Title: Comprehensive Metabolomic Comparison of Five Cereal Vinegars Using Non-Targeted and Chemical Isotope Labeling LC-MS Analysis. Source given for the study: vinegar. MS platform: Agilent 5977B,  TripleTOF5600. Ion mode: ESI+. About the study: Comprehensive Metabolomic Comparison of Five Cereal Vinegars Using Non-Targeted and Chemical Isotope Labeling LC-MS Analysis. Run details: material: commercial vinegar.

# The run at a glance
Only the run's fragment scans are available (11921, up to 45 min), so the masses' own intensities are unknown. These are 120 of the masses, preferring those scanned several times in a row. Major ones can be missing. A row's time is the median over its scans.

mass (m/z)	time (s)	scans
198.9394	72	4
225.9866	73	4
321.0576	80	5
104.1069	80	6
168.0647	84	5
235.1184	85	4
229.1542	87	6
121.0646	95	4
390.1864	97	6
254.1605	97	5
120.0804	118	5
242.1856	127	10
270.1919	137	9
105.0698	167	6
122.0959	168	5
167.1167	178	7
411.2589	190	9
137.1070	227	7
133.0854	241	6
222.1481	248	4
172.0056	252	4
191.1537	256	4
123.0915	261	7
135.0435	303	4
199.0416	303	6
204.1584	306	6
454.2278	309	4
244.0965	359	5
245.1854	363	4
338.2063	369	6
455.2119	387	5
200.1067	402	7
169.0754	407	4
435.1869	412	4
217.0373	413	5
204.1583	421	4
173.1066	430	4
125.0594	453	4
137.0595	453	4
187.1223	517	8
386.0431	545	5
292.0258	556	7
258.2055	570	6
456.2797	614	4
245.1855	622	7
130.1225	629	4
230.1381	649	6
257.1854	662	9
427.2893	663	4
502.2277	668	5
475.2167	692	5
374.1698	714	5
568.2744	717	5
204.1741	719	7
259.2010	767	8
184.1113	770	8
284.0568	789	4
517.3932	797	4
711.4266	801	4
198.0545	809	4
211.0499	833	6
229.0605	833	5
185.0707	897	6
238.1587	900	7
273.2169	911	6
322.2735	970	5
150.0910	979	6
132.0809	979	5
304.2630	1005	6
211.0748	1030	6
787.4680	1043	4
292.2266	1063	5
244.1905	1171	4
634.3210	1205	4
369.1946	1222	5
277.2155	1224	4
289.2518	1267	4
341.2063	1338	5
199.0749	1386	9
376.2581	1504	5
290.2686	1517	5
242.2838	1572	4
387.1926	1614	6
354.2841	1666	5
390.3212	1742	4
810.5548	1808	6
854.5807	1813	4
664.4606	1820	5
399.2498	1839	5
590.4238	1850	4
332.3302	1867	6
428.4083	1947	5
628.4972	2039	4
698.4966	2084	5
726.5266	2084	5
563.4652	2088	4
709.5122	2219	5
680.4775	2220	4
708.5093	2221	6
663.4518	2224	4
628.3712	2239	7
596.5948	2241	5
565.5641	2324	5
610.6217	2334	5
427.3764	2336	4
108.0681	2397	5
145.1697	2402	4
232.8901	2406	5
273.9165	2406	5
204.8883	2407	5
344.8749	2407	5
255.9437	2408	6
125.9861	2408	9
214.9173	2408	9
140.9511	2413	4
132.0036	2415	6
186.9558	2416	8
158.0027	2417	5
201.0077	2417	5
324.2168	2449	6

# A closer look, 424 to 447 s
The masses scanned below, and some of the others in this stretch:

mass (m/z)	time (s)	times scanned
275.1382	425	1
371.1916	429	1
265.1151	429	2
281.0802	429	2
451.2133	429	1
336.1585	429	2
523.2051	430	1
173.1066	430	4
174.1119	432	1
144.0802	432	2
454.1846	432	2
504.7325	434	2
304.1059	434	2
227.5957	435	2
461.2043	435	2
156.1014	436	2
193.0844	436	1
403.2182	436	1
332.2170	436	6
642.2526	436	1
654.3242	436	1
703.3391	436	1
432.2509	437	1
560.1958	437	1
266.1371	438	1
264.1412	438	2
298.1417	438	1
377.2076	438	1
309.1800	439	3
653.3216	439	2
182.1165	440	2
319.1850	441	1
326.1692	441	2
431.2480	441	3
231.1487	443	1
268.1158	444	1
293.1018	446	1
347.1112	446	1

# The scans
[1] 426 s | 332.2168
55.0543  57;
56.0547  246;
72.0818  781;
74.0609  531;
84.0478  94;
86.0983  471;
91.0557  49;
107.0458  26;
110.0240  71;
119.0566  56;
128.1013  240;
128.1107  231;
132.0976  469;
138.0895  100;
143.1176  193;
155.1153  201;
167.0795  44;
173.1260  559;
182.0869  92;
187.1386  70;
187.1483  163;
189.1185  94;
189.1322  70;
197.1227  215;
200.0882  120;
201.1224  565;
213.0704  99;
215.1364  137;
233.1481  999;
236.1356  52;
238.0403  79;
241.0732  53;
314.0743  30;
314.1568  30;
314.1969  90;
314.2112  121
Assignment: Likely formula C15H29N3O5 ([M+H]+, ion C15H30N3O5+). Likely class: Polypeptides. This scan alone may not settle the call.
Peaks:
- 233.1481 = C10H21N2O4+ loss of C5H9NO
- 201.1224 = C9H17N2O3+ loss of C6H13NO2
- 187.1483 = C14H19+
- 143.1176 = C7H15N2O+ loss of C8H15NO4
- 110.0240 = C5H4NO2+
- 74.0609 = C3H8NO+
- 72.0818 = C4H10N+
- 55.0543 = C4H7+
Ranked candidates for C15H29N3O5 [M+H]+:
- Val-Thr-Leu, CC(C)CC(NC(=O)C(NC(=O)C(N)C(C)C)C(C)O)C(=O)O 12%
- Val-Thr-Ile, CCC(C)C(NC(=O)C(NC(=O)C(N)C(C)C)C(C)O)C(=O)O 5%
- not listed 83%

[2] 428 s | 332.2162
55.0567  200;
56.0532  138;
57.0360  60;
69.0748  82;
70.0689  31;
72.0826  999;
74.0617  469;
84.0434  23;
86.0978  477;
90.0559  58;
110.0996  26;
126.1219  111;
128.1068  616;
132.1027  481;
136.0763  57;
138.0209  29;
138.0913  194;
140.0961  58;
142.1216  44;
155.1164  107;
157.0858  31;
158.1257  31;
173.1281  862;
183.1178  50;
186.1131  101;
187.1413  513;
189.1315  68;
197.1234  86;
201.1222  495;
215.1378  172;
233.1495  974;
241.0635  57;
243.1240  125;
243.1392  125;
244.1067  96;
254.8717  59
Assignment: Likely formula C15H29N3O5 ([M+H]+, ion C15H30N3O5+). Likely class: Polypeptides.
Peaks:
- 243.1240 = C12H19O5+ loss of C3H11N3
- 233.1495 = C10H21N2O4+ loss of C5H9NO
- 215.1378 = C10H19N2O3+ loss of C5H11NO2
- 201.1222 = C9H17N2O3+ loss of C6H13NO2
- 186.1131 = C9H16NO3+ loss of C6H14N2O2
- 183.1178 = C14H15+
- 173.1281 = C8H17N2O2+ loss of C7H13NO3
- 142.1216 = C8H16NO+ loss of C7H14N2O4
- 138.0913 = C8H12NO+ loss of C7H18N2O4
- 136.0763 = C8H10NO+
- 132.1027 = C6H14NO2+
- 128.1068 = C7H14NO+
- 90.0559 = C3H8NO2+
Ranked candidates for C15H29N3O5 [M+H]+:
- Val-Thr-Leu, CC(C)CC(NC(=O)C(NC(=O)C(N)C(C)C)C(C)O)C(=O)O 13%
- Val-Thr-Ile, CCC(C)C(NC(=O)C(NC(=O)C(N)C(C)C)C(C)O)C(=O)O 5%
- not listed 82%

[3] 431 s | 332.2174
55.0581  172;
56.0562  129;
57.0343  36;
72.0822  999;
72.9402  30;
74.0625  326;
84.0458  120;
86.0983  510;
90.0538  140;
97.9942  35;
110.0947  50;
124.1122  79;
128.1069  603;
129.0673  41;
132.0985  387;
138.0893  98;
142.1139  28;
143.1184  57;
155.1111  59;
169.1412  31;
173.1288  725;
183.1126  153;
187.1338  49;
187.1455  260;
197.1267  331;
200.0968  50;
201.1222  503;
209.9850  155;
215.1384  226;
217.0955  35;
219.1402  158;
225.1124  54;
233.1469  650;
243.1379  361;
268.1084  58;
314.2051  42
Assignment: Composition C15H30N3O5+; not identified further. This scan alone may not settle the call.

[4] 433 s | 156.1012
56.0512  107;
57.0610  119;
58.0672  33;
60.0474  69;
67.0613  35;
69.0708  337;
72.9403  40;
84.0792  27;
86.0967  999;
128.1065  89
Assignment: Composition C8H14NO2+; not identified further.
Peaks:
- 128.1065 = C7H14NO+ loss of CO
- 86.0967 = C5H12N+ loss of C3H2O2
- 69.0708 = C5H9+ loss of C3H5NO2
Ranked candidates:
- 4-[(2S)-butan-2-yl]-2-methyl-4H-1,3-oxazol-5-one, CCC(C)C1N=C(C)OC1=O as [M+H]+ 14%
- N-Acetyl-allo-isoleucine, CCC(C)C(NC(C)=O)C(=O)O as [M+H-H2O]+ 9%
- CCC1(CC)N=C(C)OC1=O as [M+H]+ (in silico) 3%
- not listed 74%

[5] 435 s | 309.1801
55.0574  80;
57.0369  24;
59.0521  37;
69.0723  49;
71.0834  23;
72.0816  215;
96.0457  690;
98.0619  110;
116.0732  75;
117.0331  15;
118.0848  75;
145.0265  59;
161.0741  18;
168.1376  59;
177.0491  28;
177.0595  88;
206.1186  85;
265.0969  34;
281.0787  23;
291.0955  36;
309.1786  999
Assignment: Ion formula probably C16H25N2O4+. This scan alone may not settle the call.

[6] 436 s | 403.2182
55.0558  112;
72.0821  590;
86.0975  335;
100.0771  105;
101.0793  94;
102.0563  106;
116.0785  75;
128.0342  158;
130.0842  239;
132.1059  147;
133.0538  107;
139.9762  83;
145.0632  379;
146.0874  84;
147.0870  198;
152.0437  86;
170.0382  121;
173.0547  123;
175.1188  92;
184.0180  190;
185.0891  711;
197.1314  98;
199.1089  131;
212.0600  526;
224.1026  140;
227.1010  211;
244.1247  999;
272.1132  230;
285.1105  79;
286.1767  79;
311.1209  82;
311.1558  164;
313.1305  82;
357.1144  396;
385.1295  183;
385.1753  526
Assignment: Fragments with one fitting formula: 173.0547 C6H9N2O4+, 128.0342 C5H6NO3+, 86.0975 C5H12N+. Possible markers: 86.0975 (leucine or isoleucine immonium).

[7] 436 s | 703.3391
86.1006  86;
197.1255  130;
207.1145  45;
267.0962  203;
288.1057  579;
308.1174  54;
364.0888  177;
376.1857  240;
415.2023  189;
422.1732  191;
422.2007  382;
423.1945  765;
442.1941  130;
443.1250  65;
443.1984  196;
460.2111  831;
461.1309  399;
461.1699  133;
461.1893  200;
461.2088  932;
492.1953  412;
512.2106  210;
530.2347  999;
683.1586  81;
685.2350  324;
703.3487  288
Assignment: Not annotated.

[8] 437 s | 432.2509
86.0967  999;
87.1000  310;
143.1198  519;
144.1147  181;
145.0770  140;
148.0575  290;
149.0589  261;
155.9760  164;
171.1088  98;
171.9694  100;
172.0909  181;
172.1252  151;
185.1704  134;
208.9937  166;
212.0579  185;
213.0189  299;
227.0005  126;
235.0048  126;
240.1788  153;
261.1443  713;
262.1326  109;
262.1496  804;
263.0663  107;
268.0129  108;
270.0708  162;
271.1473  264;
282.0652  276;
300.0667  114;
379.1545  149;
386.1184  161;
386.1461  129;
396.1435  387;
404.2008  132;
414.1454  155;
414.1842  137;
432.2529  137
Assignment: Ion formula probably C19H35N4O7+. What was isolated is the M+1 isotope of that ion.

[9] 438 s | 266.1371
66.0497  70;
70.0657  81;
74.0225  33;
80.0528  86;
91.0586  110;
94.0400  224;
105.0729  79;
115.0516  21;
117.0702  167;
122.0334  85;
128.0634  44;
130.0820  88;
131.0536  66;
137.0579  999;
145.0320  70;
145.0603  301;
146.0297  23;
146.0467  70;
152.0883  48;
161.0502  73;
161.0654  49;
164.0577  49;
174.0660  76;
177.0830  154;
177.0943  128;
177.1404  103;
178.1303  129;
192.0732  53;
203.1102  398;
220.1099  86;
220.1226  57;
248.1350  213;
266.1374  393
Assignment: Ion formula probably C14H20NO4+. Some main peaks are unassigned, so the spectrum may be mixed.

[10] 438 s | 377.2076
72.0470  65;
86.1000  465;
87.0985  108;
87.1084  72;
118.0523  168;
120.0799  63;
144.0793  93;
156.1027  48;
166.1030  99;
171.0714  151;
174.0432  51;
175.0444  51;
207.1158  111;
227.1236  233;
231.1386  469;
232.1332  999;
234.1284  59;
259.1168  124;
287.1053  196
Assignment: Ion formula probably C16H30N3O7+. What was isolated is the M+1 isotope of that ion.

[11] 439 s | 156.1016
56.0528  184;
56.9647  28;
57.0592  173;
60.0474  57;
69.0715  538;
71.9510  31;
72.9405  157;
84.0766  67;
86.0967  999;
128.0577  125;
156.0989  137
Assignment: Composition C8H14NO2+; not identified further. Another ion of the same compound would help confirm this.

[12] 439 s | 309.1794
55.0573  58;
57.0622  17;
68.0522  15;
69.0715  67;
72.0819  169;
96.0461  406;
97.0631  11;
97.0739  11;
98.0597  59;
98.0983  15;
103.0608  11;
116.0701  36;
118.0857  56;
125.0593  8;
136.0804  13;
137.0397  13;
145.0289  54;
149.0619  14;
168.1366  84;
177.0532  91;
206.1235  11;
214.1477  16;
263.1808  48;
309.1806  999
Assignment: Ion formula probably C16H25N2O4+. This scan alone may not settle the call.

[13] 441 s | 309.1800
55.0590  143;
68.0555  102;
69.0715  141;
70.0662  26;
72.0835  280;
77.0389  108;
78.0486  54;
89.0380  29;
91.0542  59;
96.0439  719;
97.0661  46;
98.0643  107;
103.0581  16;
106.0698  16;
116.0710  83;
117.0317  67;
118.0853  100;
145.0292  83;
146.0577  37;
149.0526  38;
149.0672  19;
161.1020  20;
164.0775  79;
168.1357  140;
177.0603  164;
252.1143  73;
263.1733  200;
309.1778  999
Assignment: Fragments with one fitting formula: 118.0853 C5H12NO2+, 116.0710 C5H10NO2+, 91.0542 C7H7+, 77.0389 C6H5+.

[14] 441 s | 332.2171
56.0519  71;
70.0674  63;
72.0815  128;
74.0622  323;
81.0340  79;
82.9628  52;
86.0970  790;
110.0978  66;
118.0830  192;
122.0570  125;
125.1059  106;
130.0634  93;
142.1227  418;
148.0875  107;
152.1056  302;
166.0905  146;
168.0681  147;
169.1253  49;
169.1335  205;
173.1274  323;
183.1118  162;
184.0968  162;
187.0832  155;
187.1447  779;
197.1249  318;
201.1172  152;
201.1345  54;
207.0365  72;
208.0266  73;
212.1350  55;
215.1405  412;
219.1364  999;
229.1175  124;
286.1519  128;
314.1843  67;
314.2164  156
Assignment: Likely formula C15H29N3O5 ([M+H]+, ion C15H30N3O5+). Likely class: Polypeptides.
Peaks:
- 286.1519 = C13H22N2O5+•
- 229.1175 = C10H17N2O4+ loss of C5H13NO
- 219.1364 = C12H17N3O+•
- 215.1405 = C10H19N2O3+ loss of C5H11NO2
- 187.1447 = C9H19N2O2+ loss of C6H11NO3
- 184.0968 = C9H14NO3+ loss of C6H16N2O2
- 183.1118 = C9H15N2O2+ loss of C6H15NO3
- 173.1274 = C8H17N2O2+ loss of C7H13NO3
- 169.1335 = C9H17N2O+ loss of C6H13NO4
- 168.0681 = C11H8N2+•
- 148.0875 = C8H10N3+
- 142.1227 = C8H16NO+ loss of C7H14N2O4
- 86.0970 = C5H12N+
- 81.0340 = C5H5O+
- 72.0815 = C4H10N+
Ranked candidates for C15H29N3O5 [M+H]+:
- Ile-Thr-Val, CCC(C)C(N)C(=O)NC(C(=O)NC(C(=O)O)C(C)C)C(C)O 27%
- Leu-Thr-Val, CC(C)CC(N)C(=O)NC(C(=O)NC(C(=O)O)C(C)C)C(C)O 18%
- not listed 55%

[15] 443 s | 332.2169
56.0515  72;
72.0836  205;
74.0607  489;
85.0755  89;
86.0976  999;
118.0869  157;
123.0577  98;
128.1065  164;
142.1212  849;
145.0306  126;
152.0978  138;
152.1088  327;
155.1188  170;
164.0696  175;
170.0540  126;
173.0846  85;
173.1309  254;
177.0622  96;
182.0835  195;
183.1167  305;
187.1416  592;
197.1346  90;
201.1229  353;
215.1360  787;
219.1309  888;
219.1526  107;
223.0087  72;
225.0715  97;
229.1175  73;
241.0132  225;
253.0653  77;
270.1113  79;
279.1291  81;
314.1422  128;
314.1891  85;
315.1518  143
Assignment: Composition C15H30N3O5+; not identified further. This scan alone may not settle the call.

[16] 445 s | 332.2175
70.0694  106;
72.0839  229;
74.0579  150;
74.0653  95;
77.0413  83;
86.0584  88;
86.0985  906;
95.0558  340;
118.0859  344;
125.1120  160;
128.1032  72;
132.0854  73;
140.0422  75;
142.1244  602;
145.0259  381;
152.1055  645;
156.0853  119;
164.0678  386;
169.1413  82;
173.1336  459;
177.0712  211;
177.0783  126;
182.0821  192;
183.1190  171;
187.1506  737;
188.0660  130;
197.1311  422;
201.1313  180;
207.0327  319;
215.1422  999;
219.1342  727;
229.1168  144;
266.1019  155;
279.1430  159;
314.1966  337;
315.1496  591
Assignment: Composition C15H30N3O5+; not identified further. This scan alone may not settle the call.

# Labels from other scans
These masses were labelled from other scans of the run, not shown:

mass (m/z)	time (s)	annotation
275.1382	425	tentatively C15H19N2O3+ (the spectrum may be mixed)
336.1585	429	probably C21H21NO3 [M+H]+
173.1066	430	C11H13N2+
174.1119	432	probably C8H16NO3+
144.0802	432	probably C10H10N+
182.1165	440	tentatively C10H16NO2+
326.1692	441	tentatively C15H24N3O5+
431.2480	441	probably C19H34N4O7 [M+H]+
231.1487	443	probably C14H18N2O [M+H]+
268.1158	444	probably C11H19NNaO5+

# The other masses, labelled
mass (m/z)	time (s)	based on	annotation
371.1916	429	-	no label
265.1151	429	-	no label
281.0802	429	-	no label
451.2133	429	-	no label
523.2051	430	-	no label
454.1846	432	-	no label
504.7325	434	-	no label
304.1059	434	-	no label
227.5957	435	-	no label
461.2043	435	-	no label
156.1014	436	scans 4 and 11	C8H14NO2+
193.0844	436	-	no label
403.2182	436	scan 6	no label
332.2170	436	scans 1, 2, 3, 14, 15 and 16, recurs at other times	probably C15H29N3O5 [M+H]+ (perhaps background, or a peak's tail)
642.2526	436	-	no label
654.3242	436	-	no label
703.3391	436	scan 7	no label
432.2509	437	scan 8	perhaps an isotope peak of C19H35N4O7+
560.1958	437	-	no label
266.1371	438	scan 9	tentatively C14H20NO4+ (the spectrum may be mixed)
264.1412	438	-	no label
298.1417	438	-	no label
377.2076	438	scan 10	perhaps an isotope peak of C16H30N3O7+
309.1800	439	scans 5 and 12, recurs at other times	tentatively C16H25N2O4+ (perhaps background, or a peak's tail)
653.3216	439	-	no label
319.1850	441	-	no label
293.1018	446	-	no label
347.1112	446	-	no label